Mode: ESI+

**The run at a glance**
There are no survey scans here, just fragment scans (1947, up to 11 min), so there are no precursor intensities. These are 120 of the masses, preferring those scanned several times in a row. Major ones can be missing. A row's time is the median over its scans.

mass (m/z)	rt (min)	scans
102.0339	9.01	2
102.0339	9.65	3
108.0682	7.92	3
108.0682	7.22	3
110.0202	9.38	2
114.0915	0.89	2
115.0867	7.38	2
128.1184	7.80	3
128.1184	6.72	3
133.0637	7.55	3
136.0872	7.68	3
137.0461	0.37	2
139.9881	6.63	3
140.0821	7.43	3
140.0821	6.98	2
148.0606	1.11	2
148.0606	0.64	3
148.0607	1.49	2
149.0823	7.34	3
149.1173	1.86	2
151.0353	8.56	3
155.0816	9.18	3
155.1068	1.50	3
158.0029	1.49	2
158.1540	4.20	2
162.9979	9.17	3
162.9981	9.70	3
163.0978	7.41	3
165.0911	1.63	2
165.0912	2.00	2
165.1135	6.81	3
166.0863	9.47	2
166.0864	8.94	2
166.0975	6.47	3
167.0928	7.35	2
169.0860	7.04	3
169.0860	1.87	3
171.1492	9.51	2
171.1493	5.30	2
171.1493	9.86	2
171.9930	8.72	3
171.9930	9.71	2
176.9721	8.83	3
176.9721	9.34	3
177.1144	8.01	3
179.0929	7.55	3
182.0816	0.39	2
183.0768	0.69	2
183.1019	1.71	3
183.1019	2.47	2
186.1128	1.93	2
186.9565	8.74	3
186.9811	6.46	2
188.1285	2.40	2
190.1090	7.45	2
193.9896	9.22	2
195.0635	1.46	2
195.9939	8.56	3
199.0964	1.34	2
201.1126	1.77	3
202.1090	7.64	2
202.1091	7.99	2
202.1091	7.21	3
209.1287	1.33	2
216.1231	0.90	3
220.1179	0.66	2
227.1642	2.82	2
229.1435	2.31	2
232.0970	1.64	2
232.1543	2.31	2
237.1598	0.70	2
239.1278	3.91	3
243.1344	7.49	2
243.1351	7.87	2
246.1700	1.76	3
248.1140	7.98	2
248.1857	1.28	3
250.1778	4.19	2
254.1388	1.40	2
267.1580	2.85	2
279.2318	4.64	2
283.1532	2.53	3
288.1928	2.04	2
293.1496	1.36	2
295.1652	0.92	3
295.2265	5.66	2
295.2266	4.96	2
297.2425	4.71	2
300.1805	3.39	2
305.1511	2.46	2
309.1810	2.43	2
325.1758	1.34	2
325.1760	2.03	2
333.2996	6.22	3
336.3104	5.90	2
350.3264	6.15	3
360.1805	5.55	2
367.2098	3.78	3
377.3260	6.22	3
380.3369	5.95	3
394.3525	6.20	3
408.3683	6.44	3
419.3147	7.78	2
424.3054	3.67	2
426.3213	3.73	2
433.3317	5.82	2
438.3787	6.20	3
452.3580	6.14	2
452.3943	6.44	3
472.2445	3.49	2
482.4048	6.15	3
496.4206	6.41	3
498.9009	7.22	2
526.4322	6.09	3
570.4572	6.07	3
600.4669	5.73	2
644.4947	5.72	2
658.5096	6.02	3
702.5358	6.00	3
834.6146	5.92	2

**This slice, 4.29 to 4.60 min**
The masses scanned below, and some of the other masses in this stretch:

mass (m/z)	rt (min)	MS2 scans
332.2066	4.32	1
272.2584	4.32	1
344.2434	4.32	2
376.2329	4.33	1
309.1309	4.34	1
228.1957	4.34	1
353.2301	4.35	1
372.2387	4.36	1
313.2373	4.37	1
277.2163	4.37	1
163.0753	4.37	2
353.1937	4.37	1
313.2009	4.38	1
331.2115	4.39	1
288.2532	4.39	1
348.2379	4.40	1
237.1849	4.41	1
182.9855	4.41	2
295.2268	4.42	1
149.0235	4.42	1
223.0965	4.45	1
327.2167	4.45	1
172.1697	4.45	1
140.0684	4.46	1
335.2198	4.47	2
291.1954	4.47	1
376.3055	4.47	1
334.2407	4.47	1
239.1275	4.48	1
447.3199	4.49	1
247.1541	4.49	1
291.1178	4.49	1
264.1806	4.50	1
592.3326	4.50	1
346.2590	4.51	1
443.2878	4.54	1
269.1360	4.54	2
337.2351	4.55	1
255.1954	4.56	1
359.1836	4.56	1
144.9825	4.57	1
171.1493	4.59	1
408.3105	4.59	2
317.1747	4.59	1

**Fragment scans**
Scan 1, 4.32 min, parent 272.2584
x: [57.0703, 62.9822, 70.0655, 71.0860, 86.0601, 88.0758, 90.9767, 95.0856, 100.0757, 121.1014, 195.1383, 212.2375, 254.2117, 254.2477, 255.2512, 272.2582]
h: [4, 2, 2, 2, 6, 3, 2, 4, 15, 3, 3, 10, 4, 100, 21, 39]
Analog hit: N-(10-hydroxy-10-methylundecyl)acetamide | CC(=O)NCCCCCCCCCC(C)(C)O | [M+H]+ | delta +28.0313 | +C2H4. 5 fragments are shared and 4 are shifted. That gives C16H33NO2 ([M+H]+). Treat the relationship as a lead only.
Annotated peaks:
- 57.0703: C4H9+
- 71.0860: C5H11+
- 88.0758: C4H10NO+
- 100.0757: C5H10NO+
- 212.2375: C14H30N+ loss of C2H4O2
- 254.2477: C16H32NO+ loss of H2O
- 272.2582: precursor

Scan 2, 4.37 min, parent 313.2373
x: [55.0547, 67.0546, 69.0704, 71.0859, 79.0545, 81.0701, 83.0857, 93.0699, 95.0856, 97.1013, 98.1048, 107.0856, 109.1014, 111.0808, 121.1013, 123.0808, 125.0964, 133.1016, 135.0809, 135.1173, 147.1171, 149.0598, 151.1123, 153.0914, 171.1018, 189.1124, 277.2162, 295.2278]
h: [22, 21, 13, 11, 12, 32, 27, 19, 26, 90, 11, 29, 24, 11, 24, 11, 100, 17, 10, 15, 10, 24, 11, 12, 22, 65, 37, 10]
C18H33O4+; most likely C18H32O4 as [M+H]+. No structure assigned.
Annotated peaks:
- 55.0547: C4H7+
- 67.0546: C5H7+
- 69.0704: C5H9+
- 71.0859: C5H11+
- 79.0545: C6H7+
- 81.0701: C6H9+
- 83.0857: C6H11+
- 93.0699: C7H9+
- 95.0856: C7H11+
- 97.1013: C7H13+
- 107.0856: C8H11+
- 109.1014: C8H13+
- 111.0808: C7H11O+
- 121.1013: C9H13+
- 123.0808: C8H11O+
- 125.0964: C8H13O+
- 133.1016: C10H13+
- 135.0809: C9H11O+
- 135.1173: C10H15+
- 147.1171: C11H15+
- 149.0598: C9H9O2+
- 151.1123: C10H15O+
- 153.0914: C9H13O2+
- 171.1018: C9H15O3+
- 189.1124: C9H17O4+
- 277.2162: C18H29O2+ loss of 2 H2O
- 295.2278: C18H31O3+ loss of H2O

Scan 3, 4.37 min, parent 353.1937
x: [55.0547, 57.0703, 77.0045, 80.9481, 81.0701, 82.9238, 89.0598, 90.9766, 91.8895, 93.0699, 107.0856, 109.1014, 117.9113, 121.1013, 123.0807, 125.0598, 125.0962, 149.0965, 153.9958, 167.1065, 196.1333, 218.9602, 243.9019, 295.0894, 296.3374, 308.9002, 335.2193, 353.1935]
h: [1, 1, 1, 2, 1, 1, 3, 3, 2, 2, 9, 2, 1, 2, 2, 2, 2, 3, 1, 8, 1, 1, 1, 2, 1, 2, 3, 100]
C17H30NaO6+; most likely C17H30O6 as [M+Na]+. No structure assigned. Another ion of the same compound would help confirm this.
Annotated peaks:
- 55.0547: C4H7+
- 57.0703: C4H9+
- 81.0701: C6H9+
- 89.0598: C4H9O2+
- 93.0699: C7H9+
- 107.0856: C8H11+
- 109.1014: C8H13+
- 121.1013: C9H13+
- 123.0807: C8H11O+
- 125.0598: C7H9O2+
- 125.0962: C8H13O+
- 149.0965: C10H13O+
- 167.1065: C10H15O2+
- 353.1935: precursor

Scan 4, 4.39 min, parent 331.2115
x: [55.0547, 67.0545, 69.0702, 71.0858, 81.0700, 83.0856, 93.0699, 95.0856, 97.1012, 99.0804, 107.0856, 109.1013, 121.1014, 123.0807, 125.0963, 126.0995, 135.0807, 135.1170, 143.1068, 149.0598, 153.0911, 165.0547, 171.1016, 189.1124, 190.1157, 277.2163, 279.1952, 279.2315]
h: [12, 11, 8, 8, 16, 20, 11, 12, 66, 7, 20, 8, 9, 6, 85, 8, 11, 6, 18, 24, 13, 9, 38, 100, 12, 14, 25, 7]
Elutes with scan 3, and the two masses fit one molecule, C17H30O6, as [M+Na]+ there and [M+H]+ here. So this ion is probably C17H31O6+.
Annotated peaks:
- 55.0547: C4H7+
- 67.0545: C5H7+
- 69.0702: C5H9+
- 71.0858: C5H11+
- 81.0700: C6H9+
- 83.0856: C6H11+
- 93.0699: C7H9+
- 95.0856: C7H11+
- 97.1012: C7H13+
- 99.0804: C6H11O+
- 107.0856: C8H11+
- 109.1013: C8H13+
- 121.1014: C9H13+
- 123.0807: C8H11O+
- 125.0963: C8H13O+
- 135.0807: C9H11O+
- 135.1170: C10H15+
- 143.1068: C8H15O2+
- 149.0598: C9H9O2+
- 153.0911: C9H13O2+
- 165.0547: C9H9O3+
- 171.1016: C9H15O3+
- 189.1124: C9H17O4+
Possible structures for C17H30O6 [M+H]+ (probability):
- O=C(O)CCCCCCCOC(=O)CCCCCCCC(=O)O (in silico) 0.10
- not listed 0.90

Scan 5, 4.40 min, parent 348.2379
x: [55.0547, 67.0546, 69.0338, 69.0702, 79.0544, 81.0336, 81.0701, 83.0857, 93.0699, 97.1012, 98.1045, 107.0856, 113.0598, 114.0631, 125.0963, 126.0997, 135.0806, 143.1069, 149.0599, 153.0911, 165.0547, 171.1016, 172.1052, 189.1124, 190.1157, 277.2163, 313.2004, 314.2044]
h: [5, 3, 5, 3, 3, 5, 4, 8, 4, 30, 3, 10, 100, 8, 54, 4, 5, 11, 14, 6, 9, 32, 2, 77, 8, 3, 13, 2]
Appears at about the same time as scan 3, and together they fit one molecule, C17H30O6, as [M+Na]+ there and [M+NH4]+ here. That would make the ion C17H34NO6+.
Annotated peaks:
- 55.0547: C4H7+
- 69.0338: C4H5O+
- 81.0336: C5H5O+
- 83.0857: C6H11+
- 97.1012: C7H13+
- 107.0856: C8H11+
- 113.0598: C6H9O2+
- 125.0963: C8H13O+
- 135.0806: C9H11O+
- 143.1069: C8H15O2+
- 149.0599: C9H9O2+
- 153.0911: C9H13O2+
- 165.0547: C9H9O3+
- 171.1016: C9H15O3+
- 189.1124: C9H17O4+
- 313.2004: C17H29O5+ loss of H2O + NH3

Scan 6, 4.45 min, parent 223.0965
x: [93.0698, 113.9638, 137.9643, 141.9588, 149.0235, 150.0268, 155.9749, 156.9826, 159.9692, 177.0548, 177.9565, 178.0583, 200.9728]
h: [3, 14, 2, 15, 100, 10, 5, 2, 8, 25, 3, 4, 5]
Diethyl phthalate, CCOC(=O)c1ccccc1C(=O)OCC; C12H14O4, [M+H]+. No standard was run.
Annotated peaks:
- 149.0235: C8H5O3+ loss of C4H10O
- 177.0548: C10H9O3+ loss of C2H6O
Possible structures for C12H14O4 [M+H]+ (probability):
- Diethyl phthalate, CCOC(=O)c1ccccc1C(=O)OCC 0.95
- not listed 0.05

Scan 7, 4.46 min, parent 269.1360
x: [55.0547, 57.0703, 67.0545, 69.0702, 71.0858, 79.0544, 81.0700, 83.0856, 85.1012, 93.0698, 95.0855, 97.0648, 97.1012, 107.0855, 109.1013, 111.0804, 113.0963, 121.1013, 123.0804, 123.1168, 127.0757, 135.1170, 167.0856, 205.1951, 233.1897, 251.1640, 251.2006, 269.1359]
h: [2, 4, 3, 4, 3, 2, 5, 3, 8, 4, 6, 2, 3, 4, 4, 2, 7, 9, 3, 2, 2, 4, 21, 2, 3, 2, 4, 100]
Best ion formula, uncertain: C12H22NaO5+.
Annotated peaks:
- 55.0547: C4H7+
- 57.0703: C4H9+
- 67.0545: C5H7+
- 69.0702: C5H9+
- 71.0858: C5H11+
- 79.0544: C6H7+
- 81.0700: C6H9+
- 83.0856: C6H11+
- 85.1012: C6H13+
- 93.0698: C7H9+
- 95.0855: C7H11+
- 97.0648: C6H9O+
- 97.1012: C7H13+
- 107.0855: C8H11+
- 109.1013: C8H13+
- 111.0804: C7H11O+
- 113.0963: C7H13O+
- 121.1013: C9H13+
- 123.0804: C8H11O+
- 123.1168: C9H15+
- 127.0757: C7H11O2+
- 135.1170: C10H15+
- 269.1359: precursor

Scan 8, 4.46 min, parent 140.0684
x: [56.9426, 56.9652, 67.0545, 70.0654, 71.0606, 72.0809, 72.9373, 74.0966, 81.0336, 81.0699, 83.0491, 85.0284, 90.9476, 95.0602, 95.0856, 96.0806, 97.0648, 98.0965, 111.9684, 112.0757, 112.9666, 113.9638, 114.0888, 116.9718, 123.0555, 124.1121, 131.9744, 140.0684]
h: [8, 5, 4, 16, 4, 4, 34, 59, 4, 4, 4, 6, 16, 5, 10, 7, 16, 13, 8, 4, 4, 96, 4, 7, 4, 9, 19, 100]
Best ion formula, uncertain: C5H11NNaO2+. This spectrum alone may not be enough to confirm it. Some main peaks are unassigned, so the spectrum may be mixed.

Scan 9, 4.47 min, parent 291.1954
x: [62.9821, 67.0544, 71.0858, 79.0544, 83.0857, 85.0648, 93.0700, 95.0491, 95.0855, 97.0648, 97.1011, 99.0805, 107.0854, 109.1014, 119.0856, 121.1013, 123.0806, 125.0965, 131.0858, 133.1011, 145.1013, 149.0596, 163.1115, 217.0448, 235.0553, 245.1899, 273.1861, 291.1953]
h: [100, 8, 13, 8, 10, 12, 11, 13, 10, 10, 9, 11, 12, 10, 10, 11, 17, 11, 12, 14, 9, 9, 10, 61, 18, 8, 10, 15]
Ion formula C18H27O3+; adduct and structure open.

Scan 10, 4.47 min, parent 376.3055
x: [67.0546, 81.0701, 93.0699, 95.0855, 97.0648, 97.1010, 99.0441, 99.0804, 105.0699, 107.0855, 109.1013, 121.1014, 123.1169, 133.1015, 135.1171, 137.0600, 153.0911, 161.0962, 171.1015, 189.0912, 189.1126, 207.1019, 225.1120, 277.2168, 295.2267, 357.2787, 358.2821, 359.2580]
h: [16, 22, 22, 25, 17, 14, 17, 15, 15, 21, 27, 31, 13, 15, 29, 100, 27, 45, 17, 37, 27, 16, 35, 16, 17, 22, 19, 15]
Best ion formula, uncertain: C20H42NO5+. Another ion of the same compound would help confirm this.
Annotated peaks:
- 67.0546: C5H7+
- 81.0701: C6H9+
- 93.0699: C7H9+
- 95.0855: C7H11+
- 97.0648: C6H9O+
- 97.1010: C7H13+
- 99.0441: C5H7O2+
- 99.0804: C6H11O+
- 105.0699: C8H9+
- 107.0855: C8H11+
- 109.1013: C8H13+
- 121.1014: C9H13+
- 123.1169: C9H15+
- 133.1015: C10H13+
- 135.1171: C10H15+
- 137.0600: C8H9O2+
- 153.0911: C9H13O2+
- 161.0962: C11H13O+
- 171.1015: C9H15O3+
- 189.1126: C9H17O4+
- 277.2168: C18H29O2+
- 295.2267: C18H31O3+

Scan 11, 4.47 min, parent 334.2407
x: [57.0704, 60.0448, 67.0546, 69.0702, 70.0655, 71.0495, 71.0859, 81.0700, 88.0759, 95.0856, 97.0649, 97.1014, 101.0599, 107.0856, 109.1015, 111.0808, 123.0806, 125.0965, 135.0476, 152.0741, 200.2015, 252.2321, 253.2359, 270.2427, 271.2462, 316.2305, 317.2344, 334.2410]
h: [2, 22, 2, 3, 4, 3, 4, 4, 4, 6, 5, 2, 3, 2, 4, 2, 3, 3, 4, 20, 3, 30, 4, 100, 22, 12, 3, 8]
C17H36NO3S+; most likely C17H35NO3S as [M+H]+. No structure assigned.
Annotated peaks:
- 60.0448: C2H6NO+
- 70.0655: C4H8N+
- 88.0759: C4H10NO+
- 95.0856: C7H11+
- 97.0649: C6H9O+
- 135.0476: C5H11O2S+
- 152.0741: C5H14NO2S+
- 252.2321: C16H30NO+
- 270.2427: C16H32NO2+ loss of CH4OS
- 316.2305: C17H34NO2S+ loss of H2O
- 334.2410: precursor
Possible structures for C17H35NO3S [M+H]+ (probability):
- CCCCCCCCCCCC(=O)NC(CO)CCS(C)=O (in silico) 0.19
- not listed 0.81

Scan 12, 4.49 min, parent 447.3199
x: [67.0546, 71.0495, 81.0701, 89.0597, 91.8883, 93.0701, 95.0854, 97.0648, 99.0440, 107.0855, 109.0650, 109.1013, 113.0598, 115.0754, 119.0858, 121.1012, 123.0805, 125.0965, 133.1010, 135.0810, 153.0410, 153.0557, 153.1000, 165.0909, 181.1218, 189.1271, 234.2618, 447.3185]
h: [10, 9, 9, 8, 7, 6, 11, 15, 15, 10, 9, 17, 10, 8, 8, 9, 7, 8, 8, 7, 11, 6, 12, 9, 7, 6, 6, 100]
Best ion formula, uncertain: C24H44N2NaO4+. Another ion of the same compound would help confirm this.
Annotated peaks:
- 67.0546: C5H7+
- 71.0495: C4H7O+
- 81.0701: C6H9+
- 93.0701: C7H9+
- 95.0854: C7H11+
- 97.0648: C6H9O+
- 99.0440: C5H7O2+
- 107.0855: C8H11+
- 109.0650: C7H9O+
- 109.1013: C8H13+
- 113.0598: C6H9O2+
- 115.0754: C6H11O2+
- 119.0858: C9H11+
- 121.1012: C9H13+
- 123.0805: C8H11O+
- 125.0965: C8H13O+
- 133.1010: C10H13+
- 135.0810: C9H11O+
- 153.0557: C8H9O3+
- 153.1000: C6H14N2NaO+
- 165.0909: C10H13O2+
- 181.1218: C11H17O2+
- 189.1271: C13H17O+
- 447.3185: precursor

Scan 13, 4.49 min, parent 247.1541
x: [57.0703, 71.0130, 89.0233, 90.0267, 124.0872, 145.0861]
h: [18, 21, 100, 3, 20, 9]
Tentatively dibutyl (s)-malate, CCCCOC(=O)CC(O)C(=O)OCCCC (C12H22O5, [M+H]+). Class: Hydroxy acids and derivatives.
Annotated peaks:
- 57.0703: C4H9+
- 71.0130: C3H3O2+
- 89.0233: C3H5O3+
- 145.0861: C7H13O3+
Possible structures for C12H22O5 [M+H]+ (probability):
- dibutyl (s)-malate, CCCCOC(=O)CC(O)C(=O)OCCCC 0.67
- not listed 0.33

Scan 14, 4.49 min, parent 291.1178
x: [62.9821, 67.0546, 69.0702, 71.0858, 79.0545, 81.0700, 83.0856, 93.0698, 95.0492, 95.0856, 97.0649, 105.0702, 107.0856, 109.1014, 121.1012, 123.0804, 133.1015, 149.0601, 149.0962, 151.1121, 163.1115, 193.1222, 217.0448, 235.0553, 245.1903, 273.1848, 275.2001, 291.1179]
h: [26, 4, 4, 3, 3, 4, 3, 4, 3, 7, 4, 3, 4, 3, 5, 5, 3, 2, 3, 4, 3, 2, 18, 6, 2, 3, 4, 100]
Comes out with scan 13, and the two masses fit one molecule, C12H22O5, as [M+H]+ there and [M+2Na-H]+ here. Going by this scan only: Precursor loses C4H8 to 235.0553. Small ions: 151.1121 C10H15O+, 149.0962 C10H13O+, 133.1015 C10H13+, 123.0804 C8H11O+, 121.1012 C9H13+, 109.1014 C8H13+, 107.0856 C8H11+, 105.0702 C8H9+, 97.0649 C6H9O+, 95.0856 C7H11+, 95.0492 C6H7O+, 93.0698 C7H9+, 83.0856 C6H11+, 81.0700 C6H9+, 79.0545 C6H7+, 71.0858 C5H11+, 69.0702 C5H9+, 67.0546 C5H7+.

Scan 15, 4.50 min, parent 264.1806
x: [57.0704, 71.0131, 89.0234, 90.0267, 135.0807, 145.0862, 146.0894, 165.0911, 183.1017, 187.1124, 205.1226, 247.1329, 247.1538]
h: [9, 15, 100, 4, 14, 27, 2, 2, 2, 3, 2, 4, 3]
Appears at about the same time as scan 13, and together they fit one molecule, C12H22O5, as [M+H]+ there and [M+NH4]+ here. [M+NH4]+ of C12H22O5, probably dibutyl (s)-malate, CCCCOC(=O)CC(O)C(=O)OCCCC.
Annotated peaks:
- 57.0704: C4H9+ (*CCCC)
- 71.0131: C3H3O2+
- 89.0234: C3H5O3+
- 135.0807: C9H11O+
- 145.0862: C7H13O3+
Possible structures for C12H22O5 [M+NH4]+ (probability):
- dibutyl (s)-malate, CCCCOC(=O)CC(O)C(=O)OCCCC 0.72
- not listed 0.28

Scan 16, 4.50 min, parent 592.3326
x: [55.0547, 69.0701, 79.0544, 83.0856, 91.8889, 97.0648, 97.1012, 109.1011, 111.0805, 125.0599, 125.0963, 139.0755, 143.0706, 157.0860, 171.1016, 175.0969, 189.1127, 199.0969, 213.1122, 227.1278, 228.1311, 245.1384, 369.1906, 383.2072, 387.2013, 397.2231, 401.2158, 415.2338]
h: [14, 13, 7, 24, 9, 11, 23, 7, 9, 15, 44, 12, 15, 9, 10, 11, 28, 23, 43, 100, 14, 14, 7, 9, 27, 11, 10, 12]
Best ion formula, uncertain: C28H50NO12+.
Annotated peaks:
- 55.0547: C4H7+
- 69.0701: C5H9+
- 79.0544: C6H7+
- 83.0856: C6H11+
- 97.0648: C6H9O+
- 97.1012: C7H13+
- 109.1011: C8H13+
- 111.0805: C7H11O+
- 125.0599: C7H9O2+
- 125.0963: C8H13O+
- 139.0755: C8H11O2+
- 143.0706: C7H11O3+
- 157.0860: C8H13O3+
- 171.1016: C9H15O3+
- 175.0969: C8H15O4+
- 189.1127: C9H17O4+
- 199.0969: C10H15O4+
- 213.1122: C11H17O4+
- 227.1278: C12H19O4+
- 245.1384: C12H21O5+
- 369.1906: C19H29O7+
- 383.2072: C20H31O7+
- 387.2013: C19H31O8+
- 397.2231: C21H33O7+
- 401.2158: C20H33O8+
- 415.2338: C21H35O8+

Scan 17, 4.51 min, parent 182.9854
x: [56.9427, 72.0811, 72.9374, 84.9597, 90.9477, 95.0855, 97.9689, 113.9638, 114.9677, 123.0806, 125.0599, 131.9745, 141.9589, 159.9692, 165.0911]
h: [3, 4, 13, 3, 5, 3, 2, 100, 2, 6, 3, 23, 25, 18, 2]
Likely inorganic or metal-containing ion.

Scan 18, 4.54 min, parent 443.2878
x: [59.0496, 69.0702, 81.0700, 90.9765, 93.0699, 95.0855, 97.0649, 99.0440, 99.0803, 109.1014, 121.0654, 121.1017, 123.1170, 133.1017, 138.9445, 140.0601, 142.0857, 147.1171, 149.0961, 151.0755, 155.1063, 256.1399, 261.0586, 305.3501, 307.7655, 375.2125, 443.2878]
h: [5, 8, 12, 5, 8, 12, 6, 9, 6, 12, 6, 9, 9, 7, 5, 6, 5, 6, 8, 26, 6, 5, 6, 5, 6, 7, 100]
C24H40N2NaO4+; most likely C24H40N2O4 as [M+Na]+. No structure assigned. Another ion of the same compound would help confirm this.
Annotated peaks:
- 59.0496: C3H7O+
- 69.0702: C5H9+
- 81.0700: C6H9+
- 93.0699: C7H9+
- 95.0855: C7H11+
- 97.0649: C6H9O+
- 99.0440: C5H7O2+
- 99.0803: C6H11O+
- 109.1014: C8H13+
- 121.0654: C8H9O+
- 121.1017: C9H13+
- 123.1170: C9H15+
- 133.1017: C10H13+
- 142.0857: C7H12NO2+
- 147.1171: C11H15+
- 149.0961: C10H13O+
- 151.0755: C9H11O2+
- 155.1063: C9H15O2+
- 443.2878: precursor

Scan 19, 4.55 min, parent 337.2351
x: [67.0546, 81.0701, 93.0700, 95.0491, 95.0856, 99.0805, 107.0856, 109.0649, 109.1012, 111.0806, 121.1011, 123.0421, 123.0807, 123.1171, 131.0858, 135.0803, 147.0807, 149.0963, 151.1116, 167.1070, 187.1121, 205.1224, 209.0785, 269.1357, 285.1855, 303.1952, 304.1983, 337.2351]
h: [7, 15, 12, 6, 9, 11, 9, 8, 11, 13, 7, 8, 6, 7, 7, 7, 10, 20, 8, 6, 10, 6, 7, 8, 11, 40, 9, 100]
Best ion formula, uncertain: C18H34NaO4+. A better scan would help confirm this.
Annotated peaks:
- 67.0546: C5H7+
- 81.0701: C6H9+
- 93.0700: C7H9+
- 95.0491: C6H7O+
- 95.0856: C7H11+
- 99.0805: C6H11O+
- 107.0856: C8H11+
- 109.0649: C7H9O+
- 109.1012: C8H13+
- 111.0806: C7H11O+
- 121.1011: C9H13+
- 123.0421: C5H8NaO2+
- 123.0807: C8H11O+
- 123.1171: C9H15+
- 131.0858: C10H11+
- 135.0803: C9H11O+
- 147.0807: C10H11O+
- 149.0963: C10H13O+
- 151.1116: C10H15O+
- 167.1070: C10H15O2+
- 209.0785: C9H14NaO4+
- 337.2351: precursor

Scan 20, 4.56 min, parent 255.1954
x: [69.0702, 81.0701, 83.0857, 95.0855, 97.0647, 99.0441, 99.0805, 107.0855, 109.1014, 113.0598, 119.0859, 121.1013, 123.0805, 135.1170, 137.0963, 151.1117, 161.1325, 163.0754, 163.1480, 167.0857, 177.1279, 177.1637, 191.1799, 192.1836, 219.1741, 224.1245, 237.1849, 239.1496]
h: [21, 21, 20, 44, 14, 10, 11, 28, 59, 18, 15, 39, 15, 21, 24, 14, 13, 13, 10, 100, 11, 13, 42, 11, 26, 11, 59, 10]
C15H27O3+; most likely C15H26O3 as [M+H]+. No structure assigned.
Annotated peaks:
- 69.0702: C5H9+
- 81.0701: C6H9+
- 83.0857: C6H11+
- 95.0855: C7H11+
- 97.0647: C6H9O+
- 99.0441: C5H7O2+
- 99.0805: C6H11O+
- 107.0855: C8H11+
- 109.1014: C8H13+
- 113.0598: C6H9O2+
- 119.0859: C9H11+
- 121.1013: C9H13+
- 123.0805: C8H11O+
- 135.1170: C10H15+
- 137.0963: C9H13O+
- 151.1117: C10H15O+
- 161.1325: C12H17+
- 163.1480: C12H19+ loss of C3H8O3
- 177.1279: C12H17O+
- 177.1637: C13H21+ loss of C2H6O3
- 191.1799: C14H23+ loss of CH2O2 + H2O
- 219.1741: C15H23O+ loss of 2 H2O
- 237.1849: C15H25O2+ loss of H2O

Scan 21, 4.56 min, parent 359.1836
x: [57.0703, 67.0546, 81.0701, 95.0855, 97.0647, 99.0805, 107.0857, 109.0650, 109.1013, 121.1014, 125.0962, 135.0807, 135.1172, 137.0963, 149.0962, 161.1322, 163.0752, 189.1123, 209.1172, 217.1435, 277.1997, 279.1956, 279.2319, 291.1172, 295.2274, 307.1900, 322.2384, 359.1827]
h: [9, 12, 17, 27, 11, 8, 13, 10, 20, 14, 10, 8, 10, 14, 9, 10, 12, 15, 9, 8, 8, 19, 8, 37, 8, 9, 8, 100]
Small ions: 161.1322 C12H17+, 149.0962 C10H13O+, 137.0963 C9H13O+, 135.1172 C10H15+, 135.0807 C9H11O+, 125.0962 C8H13O+, 121.1014 C9H13+, 109.1013 C8H13+, 109.0650 C7H9O+, 107.0857 C8H11+, 99.0805 C6H11O+, 97.0647 C6H9O+, 95.0855 C7H11+, 81.0701 C6H9+, 67.0546 C5H7+, 57.0703 C4H9+.

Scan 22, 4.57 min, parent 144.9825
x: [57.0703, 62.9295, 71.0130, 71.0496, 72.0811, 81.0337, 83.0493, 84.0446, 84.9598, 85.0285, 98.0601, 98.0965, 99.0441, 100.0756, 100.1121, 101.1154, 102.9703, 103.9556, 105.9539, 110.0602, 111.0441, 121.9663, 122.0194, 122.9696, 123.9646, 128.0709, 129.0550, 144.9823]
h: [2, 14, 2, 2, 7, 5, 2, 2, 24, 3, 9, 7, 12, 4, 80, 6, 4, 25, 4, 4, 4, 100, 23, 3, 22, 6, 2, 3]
Likely inorganic or metal-containing ion. A better scan would help confirm this.

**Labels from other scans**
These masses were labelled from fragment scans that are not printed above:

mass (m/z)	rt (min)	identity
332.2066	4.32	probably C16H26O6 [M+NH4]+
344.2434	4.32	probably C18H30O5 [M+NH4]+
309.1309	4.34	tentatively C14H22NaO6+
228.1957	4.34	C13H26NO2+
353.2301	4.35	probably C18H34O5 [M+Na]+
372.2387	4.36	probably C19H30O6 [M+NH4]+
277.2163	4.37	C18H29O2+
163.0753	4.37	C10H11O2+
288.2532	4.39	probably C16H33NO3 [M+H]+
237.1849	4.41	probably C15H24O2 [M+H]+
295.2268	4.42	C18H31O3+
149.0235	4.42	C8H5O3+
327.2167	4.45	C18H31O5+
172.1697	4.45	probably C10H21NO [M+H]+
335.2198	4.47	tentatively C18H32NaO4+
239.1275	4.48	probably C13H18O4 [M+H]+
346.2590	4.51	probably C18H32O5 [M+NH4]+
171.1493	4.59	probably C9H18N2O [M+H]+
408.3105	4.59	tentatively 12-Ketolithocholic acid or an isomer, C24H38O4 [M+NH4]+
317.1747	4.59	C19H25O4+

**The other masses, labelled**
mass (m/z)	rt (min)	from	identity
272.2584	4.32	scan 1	probably C16H33NO2 [M+H]+
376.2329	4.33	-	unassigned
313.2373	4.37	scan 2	probably C18H32O4 [M+H]+
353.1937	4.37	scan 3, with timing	probably [M+Na]+ of the molecule that gives 331.2115 (C17H30O6)
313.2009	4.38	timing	probably [M+H-H2O]+ of the molecule that gives 331.2115 (C17H30O6)
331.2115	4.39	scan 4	probably C17H30O6 [M+H]+
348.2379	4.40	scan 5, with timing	probably [M+NH4]+ of the molecule that gives 331.2115 (C17H30O6)
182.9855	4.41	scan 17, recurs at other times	probably an inorganic or metal-containing ion (perhaps background, or a peak's tail)
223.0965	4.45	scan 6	Diethyl phthalate, C12H14O4 [M+H]+, usually a lab contaminant
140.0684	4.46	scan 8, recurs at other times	tentatively C5H11NNaO2+ (the spectrum may be mixed) (perhaps background, or a peak's tail)
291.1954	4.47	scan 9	probably C18H27O3+
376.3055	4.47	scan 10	tentatively C20H42NO5+
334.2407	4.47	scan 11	probably C17H35NO3S [M+H]+
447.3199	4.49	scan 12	tentatively C24H44N2NaO4+
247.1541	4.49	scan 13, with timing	probably [M+H]+ of the molecule that gives 264.1806 (likely dibutyl (s)-malate), usually a lab contaminant
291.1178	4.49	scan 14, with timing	probably [M+2Na-H]+ of the molecule that gives 264.1806 (likely dibutyl (s)-malate), usually a lab contaminant
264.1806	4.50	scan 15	likely dibutyl (s)-malate, C12H22O5 [M+NH4]+, usually a lab contaminant
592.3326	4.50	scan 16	tentatively C28H50NO12+
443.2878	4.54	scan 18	probably C24H40N2O4 [M+Na]+
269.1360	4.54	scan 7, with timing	probably [M+Na]+ of the molecule that gives 264.1806 (likely dibutyl (s)-malate), usually a lab contaminant
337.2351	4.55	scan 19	tentatively C18H34NaO4+
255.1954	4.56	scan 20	probably C15H26O3 [M+H]+
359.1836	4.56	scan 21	unassigned
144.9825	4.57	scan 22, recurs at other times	probably an inorganic or metal-containing ion (perhaps background, or a peak's tail)

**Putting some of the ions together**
- At 4.39 min, 4 masses probably come from one molecule, C17H30O6: 331.2115 [M+H]+, 353.1937 [M+Na]+, 348.2379 [M+NH4]+ and 313.2009 [M+H-H2O]+.
- At 4.50 min, 4 masses probably come from one molecule, likely dibutyl (s)-malate (C12H22O5), usually a lab contaminant: 264.1806 [M+NH4]+, 247.1541 [M+H]+, 269.1360 [M+Na]+ and 291.1178 [M+2Na-H]+.